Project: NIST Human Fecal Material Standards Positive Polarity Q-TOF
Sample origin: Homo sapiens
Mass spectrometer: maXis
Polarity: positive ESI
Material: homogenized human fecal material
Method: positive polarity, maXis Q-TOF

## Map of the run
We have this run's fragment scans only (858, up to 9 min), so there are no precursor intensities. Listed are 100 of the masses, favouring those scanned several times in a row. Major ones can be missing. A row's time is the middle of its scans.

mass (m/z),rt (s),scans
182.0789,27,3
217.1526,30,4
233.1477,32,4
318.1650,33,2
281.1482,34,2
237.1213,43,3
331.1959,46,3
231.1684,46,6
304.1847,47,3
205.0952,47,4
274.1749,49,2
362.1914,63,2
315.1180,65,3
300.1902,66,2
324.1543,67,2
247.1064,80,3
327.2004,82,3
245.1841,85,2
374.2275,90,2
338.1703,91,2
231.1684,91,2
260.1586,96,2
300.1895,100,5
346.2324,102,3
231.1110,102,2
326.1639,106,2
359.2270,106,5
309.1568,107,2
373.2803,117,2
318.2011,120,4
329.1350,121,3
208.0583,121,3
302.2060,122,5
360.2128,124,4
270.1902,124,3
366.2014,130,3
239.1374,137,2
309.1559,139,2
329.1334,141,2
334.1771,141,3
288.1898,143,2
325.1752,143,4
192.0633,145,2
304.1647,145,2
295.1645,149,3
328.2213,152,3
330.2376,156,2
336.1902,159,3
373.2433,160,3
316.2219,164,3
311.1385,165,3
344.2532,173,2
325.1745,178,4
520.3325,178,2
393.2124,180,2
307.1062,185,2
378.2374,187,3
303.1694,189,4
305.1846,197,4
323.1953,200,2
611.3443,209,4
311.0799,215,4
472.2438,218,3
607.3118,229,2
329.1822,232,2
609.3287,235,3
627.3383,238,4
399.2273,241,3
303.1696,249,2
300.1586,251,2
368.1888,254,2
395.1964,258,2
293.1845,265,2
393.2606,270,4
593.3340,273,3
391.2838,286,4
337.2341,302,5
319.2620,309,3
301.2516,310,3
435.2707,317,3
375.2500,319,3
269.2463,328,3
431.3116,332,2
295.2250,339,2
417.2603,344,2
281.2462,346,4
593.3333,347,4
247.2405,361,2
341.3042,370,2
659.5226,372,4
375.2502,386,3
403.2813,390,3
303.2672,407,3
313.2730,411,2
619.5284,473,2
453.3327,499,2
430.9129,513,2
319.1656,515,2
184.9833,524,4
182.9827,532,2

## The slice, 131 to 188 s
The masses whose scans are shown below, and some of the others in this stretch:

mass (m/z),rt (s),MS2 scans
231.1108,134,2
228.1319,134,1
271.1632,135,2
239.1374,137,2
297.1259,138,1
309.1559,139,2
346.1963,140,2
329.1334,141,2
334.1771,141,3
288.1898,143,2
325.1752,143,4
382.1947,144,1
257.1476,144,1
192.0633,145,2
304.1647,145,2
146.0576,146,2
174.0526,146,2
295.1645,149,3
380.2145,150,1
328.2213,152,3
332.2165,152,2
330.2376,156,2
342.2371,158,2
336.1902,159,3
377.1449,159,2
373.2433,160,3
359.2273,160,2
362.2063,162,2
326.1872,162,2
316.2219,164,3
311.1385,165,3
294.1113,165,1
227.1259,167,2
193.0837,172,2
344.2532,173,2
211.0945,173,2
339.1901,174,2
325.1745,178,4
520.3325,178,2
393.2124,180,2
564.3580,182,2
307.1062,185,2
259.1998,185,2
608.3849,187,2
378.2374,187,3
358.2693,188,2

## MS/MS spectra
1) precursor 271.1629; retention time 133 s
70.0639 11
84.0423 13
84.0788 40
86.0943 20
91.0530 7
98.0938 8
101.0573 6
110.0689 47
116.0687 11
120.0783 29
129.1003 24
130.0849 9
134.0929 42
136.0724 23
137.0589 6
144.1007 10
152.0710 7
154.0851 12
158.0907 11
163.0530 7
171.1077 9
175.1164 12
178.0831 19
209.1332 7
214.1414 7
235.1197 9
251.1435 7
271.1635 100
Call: Ion formula probably C13H23N2O4+. This scan alone may not settle the call.

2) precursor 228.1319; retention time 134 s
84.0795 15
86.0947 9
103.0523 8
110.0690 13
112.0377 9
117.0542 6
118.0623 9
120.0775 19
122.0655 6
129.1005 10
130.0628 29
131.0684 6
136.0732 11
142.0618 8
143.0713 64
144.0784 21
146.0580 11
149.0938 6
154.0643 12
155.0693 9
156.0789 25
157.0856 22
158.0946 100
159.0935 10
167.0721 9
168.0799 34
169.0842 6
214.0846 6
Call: Fragments with one fitting formula: 155.0693 C8H11O3+, 117.0542 C5H9O3+, 112.0377 C5H6NO2+, 86.0947 C5H12N+, 84.0795 C5H10N+. Often a marker: 84.0795 (lysine or pipecolate immonium); isomers are possible.

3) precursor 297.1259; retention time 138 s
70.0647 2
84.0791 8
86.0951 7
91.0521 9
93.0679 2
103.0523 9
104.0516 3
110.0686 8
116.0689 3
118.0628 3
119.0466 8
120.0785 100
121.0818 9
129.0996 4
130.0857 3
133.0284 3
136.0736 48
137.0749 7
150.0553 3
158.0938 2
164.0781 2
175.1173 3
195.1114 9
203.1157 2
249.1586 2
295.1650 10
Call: Tentatively H-Phe-Met-OH, CSCCC(NC(=O)C(N)Cc1ccccc1)C(=O)O or a related isomer (C14H20N2O3S, [M+H]+). (p = 0.68). Likely class: Carboxylic acids and derivatives.
Peak assignments:
- 195.1114: C10H15N2O2+
- 136.0736: C8H10NO+
- 103.0523: C8H7+
- 86.0951: C5H12N+
- 84.0791: C5H10N+

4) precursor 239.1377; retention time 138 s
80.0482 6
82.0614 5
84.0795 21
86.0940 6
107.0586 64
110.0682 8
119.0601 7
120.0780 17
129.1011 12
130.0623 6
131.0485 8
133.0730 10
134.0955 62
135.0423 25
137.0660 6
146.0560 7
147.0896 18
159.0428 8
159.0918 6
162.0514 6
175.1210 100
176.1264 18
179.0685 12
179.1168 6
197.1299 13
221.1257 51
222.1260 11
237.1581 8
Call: C12H19N2O3+; most likely C12H18N2O3 as [M+H]+. No structure assigned. This scan alone may not settle the call. (p = 0.74).
Peak assignments:
- 221.1257: C12H17N2O2+ (H2O lost)
- 179.1168: C10H15N2O+ (C2H4O2 lost)
- 179.0685: C10H11O3+ (C2H8N2 lost)
- 175.1210: C11H15N2+ (CH2O2 + H2O lost)
- 147.0896: C9H11N2+ (C3H8O3 lost)
- 135.0423: C8H7O2+
- 134.0955: C9H12N+
- 131.0485: C9H7O+
- 129.1011: C6H13N2O+
- 119.0601: C7H7N2+
- 107.0586: C6H7N2+
- 84.0795: C5H10N+
- 80.0482: C5H6N+

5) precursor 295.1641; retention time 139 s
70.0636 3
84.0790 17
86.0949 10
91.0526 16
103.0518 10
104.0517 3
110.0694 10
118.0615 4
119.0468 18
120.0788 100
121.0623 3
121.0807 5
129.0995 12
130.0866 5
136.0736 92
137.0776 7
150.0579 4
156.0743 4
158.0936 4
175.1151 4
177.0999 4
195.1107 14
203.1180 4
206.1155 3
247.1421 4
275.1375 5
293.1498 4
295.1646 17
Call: Likely H-Tyr-Leu-OH, CC(C)CC(NC(=O)C(N)Cc1ccc(O)cc1)C(=O)O or a close isomer (C15H22N2O4, [M+H]+). (p = 0.87). Likely class: Carboxylic acids and derivatives.
Peak assignments:
- 295.1646: precursor
- 247.1421: C14H19N2O2+ (CH4O2 lost)
- 195.1107: C10H15N2O2+
- 177.0999: C10H13N2O+
- 136.0736: C8H10NO+
- 119.0468: C8H7O+
- 91.0526: C7H7+
- 86.0949: C5H12N+
- 84.0790: C5H10N+

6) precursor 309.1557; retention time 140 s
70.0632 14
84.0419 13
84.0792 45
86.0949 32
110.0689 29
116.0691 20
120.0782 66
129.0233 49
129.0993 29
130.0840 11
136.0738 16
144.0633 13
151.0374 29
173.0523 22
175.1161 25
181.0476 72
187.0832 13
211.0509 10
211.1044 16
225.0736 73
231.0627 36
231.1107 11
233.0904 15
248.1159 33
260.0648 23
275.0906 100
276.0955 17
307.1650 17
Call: Fragments with one fitting formula: 144.0633 C6H10NO3+, 116.0691 C5H10NO2+, 86.0949 C5H12N+, 84.0792 C5H10N+. Often a marker: 86.0949 (leucine or isoleucine immonium), 84.0792 (lysine or pipecolate immonium); isomers are possible.

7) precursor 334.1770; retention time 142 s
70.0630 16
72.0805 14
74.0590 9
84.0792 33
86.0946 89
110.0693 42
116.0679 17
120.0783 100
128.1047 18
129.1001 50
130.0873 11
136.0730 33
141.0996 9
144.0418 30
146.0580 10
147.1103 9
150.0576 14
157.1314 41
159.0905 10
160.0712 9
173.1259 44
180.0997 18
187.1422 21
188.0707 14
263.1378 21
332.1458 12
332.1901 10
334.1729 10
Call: C14H28N3O4S+; most likely C14H27N3O4S as [M+H]+. No structure assigned. This scan alone may not settle the call. (p = 0.87).
Peak assignments:
- 334.1729: precursor
- 263.1378: C11H23N2O3S+ (C3H5NO lost)
- 187.1422: C9H19N2O2+
- 180.0997: C10H14NO2+
- 173.1259: C8H17N2O2+
- 159.0905: C10H11N2+
- 157.1314: C8H17N2O+
- 150.0576: C5H12NO2S+
- 147.1103: C6H15N2O2+
- 146.0580: C9H8NO+
- 144.0418: C9H6NO+
- 129.1001: C6H13N2O+
- 128.1047: C7H14NO+
- 110.0693: C5H8N3+
- 86.0946: C5H12N+
- 84.0792: C5H10N+
- 74.0590: C3H8NO+
- 72.0805: C4H10N+

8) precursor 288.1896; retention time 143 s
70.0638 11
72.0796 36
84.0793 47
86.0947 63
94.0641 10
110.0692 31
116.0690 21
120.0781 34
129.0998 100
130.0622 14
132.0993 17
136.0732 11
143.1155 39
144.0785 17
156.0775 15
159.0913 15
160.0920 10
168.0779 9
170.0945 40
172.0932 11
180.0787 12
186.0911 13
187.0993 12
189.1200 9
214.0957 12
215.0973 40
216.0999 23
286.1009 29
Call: C13H26N3O4+; most likely C13H25N3O4 as [M+H]+. No structure assigned. This scan alone may not settle the call. (p = 0.77).
Peak assignments:
- 170.0945: C12H12N+
- 144.0785: C10H10N+
- 143.1155: C7H15N2O+
- 136.0732: C8H10NO+
- 129.0998: C6H13N2O+
- 116.0690: C5H10NO2+
- 110.0692: C5H8N3+
- 94.0641: C6H8N+
- 86.0947: C5H12N+
- 84.0793: C5H10N+
- 72.0796: C4H10N+
- 70.0638: C4H8N+

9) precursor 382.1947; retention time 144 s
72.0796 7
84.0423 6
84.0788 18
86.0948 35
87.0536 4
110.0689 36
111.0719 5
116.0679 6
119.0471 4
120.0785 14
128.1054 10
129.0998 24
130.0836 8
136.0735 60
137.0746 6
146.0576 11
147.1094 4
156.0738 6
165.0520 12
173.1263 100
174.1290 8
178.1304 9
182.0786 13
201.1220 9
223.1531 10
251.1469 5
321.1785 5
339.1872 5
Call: C18H28N3O6+; most likely C18H27N3O6 as [M+H]+. No structure assigned. (p = 0.96). Likely class: Polypeptides.
Peak assignments:
- 339.1872: C17H27N2O5+ (HNCO lost)
- 321.1785: C17H25N2O4+ (CH3NO2 lost)
- 251.1469: C11H23O6+
- 223.1531: C10H23O5+
- 201.1220: C9H17N2O3+
- 182.0786: C9H12NO3+
- 173.1263: C8H17N2O2+
- 165.0520: C9H9O3+
- 146.0576: C9H8NO+
- 136.0735: C8H10NO+
- 129.0998: C6H13N2O+
- 128.1054: C7H14NO+
- 119.0471: C8H7O+
- 87.0536: C3H7N2O+
- 86.0948: C5H12N+
- 84.0788: C5H10N+
- 72.0796: C4H10N+

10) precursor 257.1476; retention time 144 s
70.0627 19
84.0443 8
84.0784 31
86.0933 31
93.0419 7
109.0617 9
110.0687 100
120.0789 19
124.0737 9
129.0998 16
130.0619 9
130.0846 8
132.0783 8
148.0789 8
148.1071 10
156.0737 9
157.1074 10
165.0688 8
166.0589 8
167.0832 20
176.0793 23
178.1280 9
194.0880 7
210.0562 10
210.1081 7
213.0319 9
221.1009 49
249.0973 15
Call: Fragments with one fitting formula: 84.0443 C4H6NO+.

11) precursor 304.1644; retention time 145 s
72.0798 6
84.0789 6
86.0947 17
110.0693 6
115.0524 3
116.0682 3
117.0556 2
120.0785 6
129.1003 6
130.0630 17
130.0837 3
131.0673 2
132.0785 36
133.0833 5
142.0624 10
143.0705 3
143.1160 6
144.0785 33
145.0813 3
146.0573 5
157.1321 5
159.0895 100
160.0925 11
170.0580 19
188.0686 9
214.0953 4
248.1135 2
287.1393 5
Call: Likely tryptophylvaline, CC(C)C(NC(=O)C(N)Cc1c[nH]c2ccccc12)C(=O)O or a close isomer (C16H21N3O3, [M+H]+). (p = 0.73). Likely class: Carboxylic acids and derivatives.
Peak assignments:
- 188.0686: C11H10NO2+
- 170.0580: C11H8NO+
- 159.0895: C10H11N2+
- 157.1321: C8H17N2O+
- 144.0785: C10H10N+
- 143.1160: C7H15N2O+
- 132.0785: C9H10N+
- 130.0630: C9H8N+
- 129.1003: C6H13N2O+
- 110.0693: C5H8N3+
- 86.0947: C5H12N+
- 84.0789: C5H10N+
- 72.0798: C4H10N+

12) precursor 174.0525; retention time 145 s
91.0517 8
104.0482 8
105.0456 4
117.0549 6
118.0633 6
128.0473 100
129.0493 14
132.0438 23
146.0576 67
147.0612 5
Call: Precursor loses CO to 146.0576, CH2O2 to 128.0473. Fragments with one fitting formula: 118.0633 C8H8N+, 104.0482 C7H6N+.

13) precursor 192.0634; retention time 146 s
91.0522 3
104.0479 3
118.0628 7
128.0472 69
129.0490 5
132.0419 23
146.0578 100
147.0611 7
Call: [M+H]+ of C10H9NO3, probably (2-oxo-2,3-dihydro-1H-indol-3-yl)acetic acid, O=C(O)CC1C(O)=Nc2ccccc21. (p = 0.88). Likely class: Indoles and derivatives.
Structure candidates for C10H9NO3 [M+H]+, most likely first:
- (2-oxo-2,3-dihydro-1H-indol-3-yl)acetic acid, O=C(O)CC1C(O)=Nc2ccccc21 0.88
- other 0.12
Peak assignments:
- 146.0578: C9H8NO+ (CH2O2 lost)
- 132.0419: C8H6NO+ from *C1C(O)=Nc2ccccc21
- 128.0472: C9H6N+ (CH2O2 + H2O lost)
- 118.0628: C8H8N+ (C2H2O3 lost)

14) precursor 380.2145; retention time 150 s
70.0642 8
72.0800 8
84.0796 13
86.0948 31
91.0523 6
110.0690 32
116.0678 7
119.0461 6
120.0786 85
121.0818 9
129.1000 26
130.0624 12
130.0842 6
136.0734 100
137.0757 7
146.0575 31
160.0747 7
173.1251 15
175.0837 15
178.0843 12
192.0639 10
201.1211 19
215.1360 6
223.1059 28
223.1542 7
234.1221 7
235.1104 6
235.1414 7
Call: Tentatively Leu-Thr-Phe, CC(C)CC(N)C(=O)NC(C(=O)NC(Cc1ccccc1)C(=O)O)C(C)O or a related isomer (C19H29N3O5, [M+H]+). (p = 0.50).
Peak assignments:
- 235.1414: C13H19N2O2+
- 235.1104: C17H15O+
- 234.1221: C12H16N3O2+
- 223.1059: C11H15N2O3+
- 215.1360: C10H19N2O3+
- 201.1211: C9H17N2O3+
- 192.0639: C10H10NO3+
- 178.0843: C10H12NO2+
- 175.0837: C10H11N2O+
- 160.0747: C10H10NO+
- 146.0575: C9H8NO+
- 136.0734: C8H10NO+
- 130.0842: C6H12NO2+
- 129.1000: C6H13N2O+
- 110.0690: C5H8N3+
- 91.0523: C7H7+
- 86.0948: C5H12N+
- 84.0796: C5H10N+
- 72.0800: C4H10N+
- 70.0642: C4H8N+

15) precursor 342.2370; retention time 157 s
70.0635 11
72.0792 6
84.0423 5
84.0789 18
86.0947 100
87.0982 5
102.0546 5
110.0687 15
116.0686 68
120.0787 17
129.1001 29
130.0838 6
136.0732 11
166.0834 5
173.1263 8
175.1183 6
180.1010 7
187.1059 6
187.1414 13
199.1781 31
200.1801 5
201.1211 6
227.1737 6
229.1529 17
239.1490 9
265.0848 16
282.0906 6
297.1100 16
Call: C17H32N3O4+; most likely C17H31N3O4 as [M+H]+. No structure assigned. This scan alone may not settle the call. (p = 0.93).
Peak assignments:
- 229.1529: C11H21N2O3+
- 227.1737: C12H23N2O2+
- 201.1211: C9H17N2O3+
- 199.1781: C11H23N2O+
- 187.1414: C9H19N2O2+
- 187.1059: C8H15N2O3+
- 180.1010: C10H14NO2+
- 173.1263: C8H17N2O2+
- 166.0834: C9H12NO2+
- 136.0732: C8H10NO+
- 130.0838: C6H12NO2+
- 129.1001: C6H13N2O+
- 116.0686: C5H10NO2+
- 102.0546: C4H8NO2+
- 86.0947: C5H12N+
- 84.0789: C5H10N+
- 72.0792: C4H10N+
- 70.0635: C4H8N+

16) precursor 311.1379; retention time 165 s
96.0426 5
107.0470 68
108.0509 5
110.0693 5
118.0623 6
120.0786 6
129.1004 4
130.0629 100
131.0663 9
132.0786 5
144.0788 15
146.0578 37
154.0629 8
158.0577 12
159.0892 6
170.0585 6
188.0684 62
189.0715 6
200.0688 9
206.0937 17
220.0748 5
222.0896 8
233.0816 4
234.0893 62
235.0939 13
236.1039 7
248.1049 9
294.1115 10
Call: Tentatively O=C(O)C(Cc1c[nH]c2ccccc12)NCc1ccc(O)cc1 or a related isomer (C18H18N2O3, [M+H]+). (p = 0.51).
Structure candidates for C18H18N2O3 [M+H]+, most likely first:
- O=C(O)C(Cc1c[nH]c2ccccc12)NCc1ccc(O)cc1 0.28
- O=C(O)C(Cc1c[nH]c2ccccc12)NCc1ccccc1O 0.04
- other 0.68
Peak assignments:
- 248.1049: C17H14NO+ (CH5NO2 lost)
- 236.1039: C16H14NO+ (C2H5NO2 lost)
- 234.0893: C16H12NO+ (C2H7NO2 lost)
- 222.0896: C15H12NO+ (C3H7NO2 lost)
- 220.0748: C15H10NO+ (C3H9NO2 lost)
- 206.0937: C15H12N+
- 200.0688: C12H10NO2+
- 188.0684: C11H10NO2+
- 170.0585: C11H8NO+
- 159.0892: C10H11N2+
- 158.0577: C10H8NO+
- 154.0629: C11H8N+
- 146.0578: C9H8NO+
- 144.0788: C10H10N+
- 132.0786: C9H10N+
- 130.0629: C9H8N+
- 107.0470: C7H7O+
- 96.0426: C5H6NO+

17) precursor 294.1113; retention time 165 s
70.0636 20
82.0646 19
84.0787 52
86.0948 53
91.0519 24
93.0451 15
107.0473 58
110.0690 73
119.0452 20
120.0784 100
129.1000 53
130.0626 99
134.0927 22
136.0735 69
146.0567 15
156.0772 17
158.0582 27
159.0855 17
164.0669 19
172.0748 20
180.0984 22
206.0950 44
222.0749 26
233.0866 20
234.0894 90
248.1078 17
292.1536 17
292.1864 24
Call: Appears at about the same time as scan 16, and together they fit one molecule, C18H18N2O3, as [M+H]+ there and [M+H-NH3]+ here. The ion is then C18H16NO3+.

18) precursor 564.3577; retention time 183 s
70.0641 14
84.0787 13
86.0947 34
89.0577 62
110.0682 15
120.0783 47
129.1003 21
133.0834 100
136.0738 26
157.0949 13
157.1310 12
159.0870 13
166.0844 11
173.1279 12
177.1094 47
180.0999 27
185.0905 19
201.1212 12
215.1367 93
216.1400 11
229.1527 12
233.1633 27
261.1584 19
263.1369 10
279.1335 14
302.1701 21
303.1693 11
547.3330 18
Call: Ion formula C24H54NO13+; adduct and structure open. This scan alone may not settle the call. (p = 0.96).
Peak assignments:
- 303.1693: C22H23O+
- 302.1701: C18H24NO3+
- 279.1335: C19H19O2+
- 180.0999: C10H14NO2+
- 177.1094: C8H17O4+
- 166.0844: C9H12NO2+
- 133.0834: C6H13O3+
- 89.0577: C4H9O2+

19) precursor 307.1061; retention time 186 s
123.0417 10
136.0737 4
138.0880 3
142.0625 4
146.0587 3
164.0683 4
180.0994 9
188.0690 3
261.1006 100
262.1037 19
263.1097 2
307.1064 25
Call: C18H15N2O3+; most likely C18H14N2O3 as [M+H]+. No structure assigned. (p = 0.84).
Peak assignments:
- 307.1064: precursor
- 261.1006: C17H13N2O+ (CH2O2 lost)
- 164.0683: C9H10NO2+
- 123.0417: C7H7O2+

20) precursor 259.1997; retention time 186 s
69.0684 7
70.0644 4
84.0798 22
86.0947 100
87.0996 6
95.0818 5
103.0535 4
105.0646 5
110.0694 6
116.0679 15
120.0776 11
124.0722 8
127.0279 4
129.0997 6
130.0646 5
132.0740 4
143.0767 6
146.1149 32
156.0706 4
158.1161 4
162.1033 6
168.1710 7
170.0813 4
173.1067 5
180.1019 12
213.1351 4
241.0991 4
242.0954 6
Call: C13H27N2O3+; most likely C13H26N2O3 as [M+H]+. No structure assigned. (p = 0.77). Likely class: Carboxylic acids and derivatives. This scan alone may not settle the call.
Peak assignments:
- 158.1161: C8H16NO2+
- 146.1149: C7H16NO2+
- 130.0646: C9H8N+
- 105.0646: C3H9N2O2+
- 103.0535: C8H7+
- 86.0947: C5H12N+
- 84.0798: C5H10N+
- 70.0644: C4H8N+
- 69.0684: C5H9+

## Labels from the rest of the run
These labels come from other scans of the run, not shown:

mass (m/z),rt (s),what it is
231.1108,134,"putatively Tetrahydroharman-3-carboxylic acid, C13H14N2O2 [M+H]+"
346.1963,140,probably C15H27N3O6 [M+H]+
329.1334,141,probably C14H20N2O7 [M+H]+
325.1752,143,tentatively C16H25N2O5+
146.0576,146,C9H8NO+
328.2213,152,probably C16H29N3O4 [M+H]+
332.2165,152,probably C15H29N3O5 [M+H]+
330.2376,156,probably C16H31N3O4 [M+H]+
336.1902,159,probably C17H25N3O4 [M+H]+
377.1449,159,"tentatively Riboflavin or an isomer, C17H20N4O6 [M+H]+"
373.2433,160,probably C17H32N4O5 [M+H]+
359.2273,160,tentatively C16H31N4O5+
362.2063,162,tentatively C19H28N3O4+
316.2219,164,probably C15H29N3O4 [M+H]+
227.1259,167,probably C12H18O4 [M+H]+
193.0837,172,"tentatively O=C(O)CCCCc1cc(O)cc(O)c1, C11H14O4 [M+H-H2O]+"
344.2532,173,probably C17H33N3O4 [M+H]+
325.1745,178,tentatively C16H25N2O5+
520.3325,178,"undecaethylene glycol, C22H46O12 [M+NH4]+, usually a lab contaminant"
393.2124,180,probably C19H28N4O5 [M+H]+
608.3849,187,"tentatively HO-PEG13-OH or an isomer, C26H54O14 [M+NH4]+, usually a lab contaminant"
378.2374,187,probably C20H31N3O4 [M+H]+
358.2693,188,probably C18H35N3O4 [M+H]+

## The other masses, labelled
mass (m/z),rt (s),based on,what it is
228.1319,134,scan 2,unlabelled
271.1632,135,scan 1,tentatively C13H23N2O4+
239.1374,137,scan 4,probably C12H18N2O3 [M+H]+
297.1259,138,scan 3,"tentatively H-Phe-Met-OH or an isomer, C14H20N2O3S [M+H]+"
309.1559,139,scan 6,unlabelled
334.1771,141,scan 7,probably C14H27N3O4S [M+H]+
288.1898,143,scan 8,probably C13H25N3O4 [M+H]+
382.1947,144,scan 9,probably C18H27N3O6 [M+H]+
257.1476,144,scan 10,unlabelled
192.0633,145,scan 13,"likely (2-oxo-2,3-dihydro-1H-indol-3-yl)acetic acid, C10H9NO3 [M+H]+"
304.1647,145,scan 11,"likely tryptophylvaline or an isomer, C16H21N3O3 [M+H]+"
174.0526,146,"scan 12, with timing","probably [M+H-H2O]+ of the molecule that gives 192.0633 (likely (2-oxo-2,3-dihydro-1H-indol-3-yl)acetic acid)"
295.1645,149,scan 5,"likely H-Tyr-Leu-OH or an isomer, C15H22N2O4 [M+H]+"
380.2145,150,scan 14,"tentatively Leu-Thr-Phe or an isomer, C19H29N3O5 [M+H]+"
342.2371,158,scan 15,probably C17H31N3O4 [M+H]+
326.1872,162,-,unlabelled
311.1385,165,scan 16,"tentatively O=C(O)C(Cc1c[nH]c2ccccc12)NCc1ccc(O)cc1 or an isomer, C18H18N2O3 [M+H]+"
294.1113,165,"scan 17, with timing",probably [M+H-NH3]+ of the molecule that gives 311.1385 (tentatively O=C(O)C(Cc1c[nH]c2ccccc12)NCc1ccc(O)cc1 or an isomer)
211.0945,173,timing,probably [M+H]+ of the molecule that gives 193.0837 (tentatively O=C(O)CCCCc1cc(O)cc(O)c1)
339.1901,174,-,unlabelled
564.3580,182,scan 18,"probably C24H54NO13+, in a PEG-type series, so probably a contaminant"
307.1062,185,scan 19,probably C18H14N2O3 [M+H]+
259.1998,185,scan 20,probably C13H26N2O3 [M+H]+

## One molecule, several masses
- At 145 s, 2 masses probably come from one molecule, likely (2-oxo-2,3-dihydro-1H-indol-3-yl)acetic acid (C10H9NO3): 192.0633 [M+H]+ and 174.0526 [M+H-H2O]+.
- At 165 s, 2 masses probably come from one molecule, tentatively O=C(O)C(Cc1c[nH]c2ccccc12)NCc1ccc(O)cc1 or an isomer (C18H18N2O3): 311.1385 [M+H]+ and 294.1113 [M+H-NH3]+.
- At 172 s, 2 masses probably come from one molecule, tentatively O=C(O)CCCCc1cc(O)cc(O)c1 (C11H14O4): 193.0837 [M+H-H2O]+ and 211.0945 [M+H]+.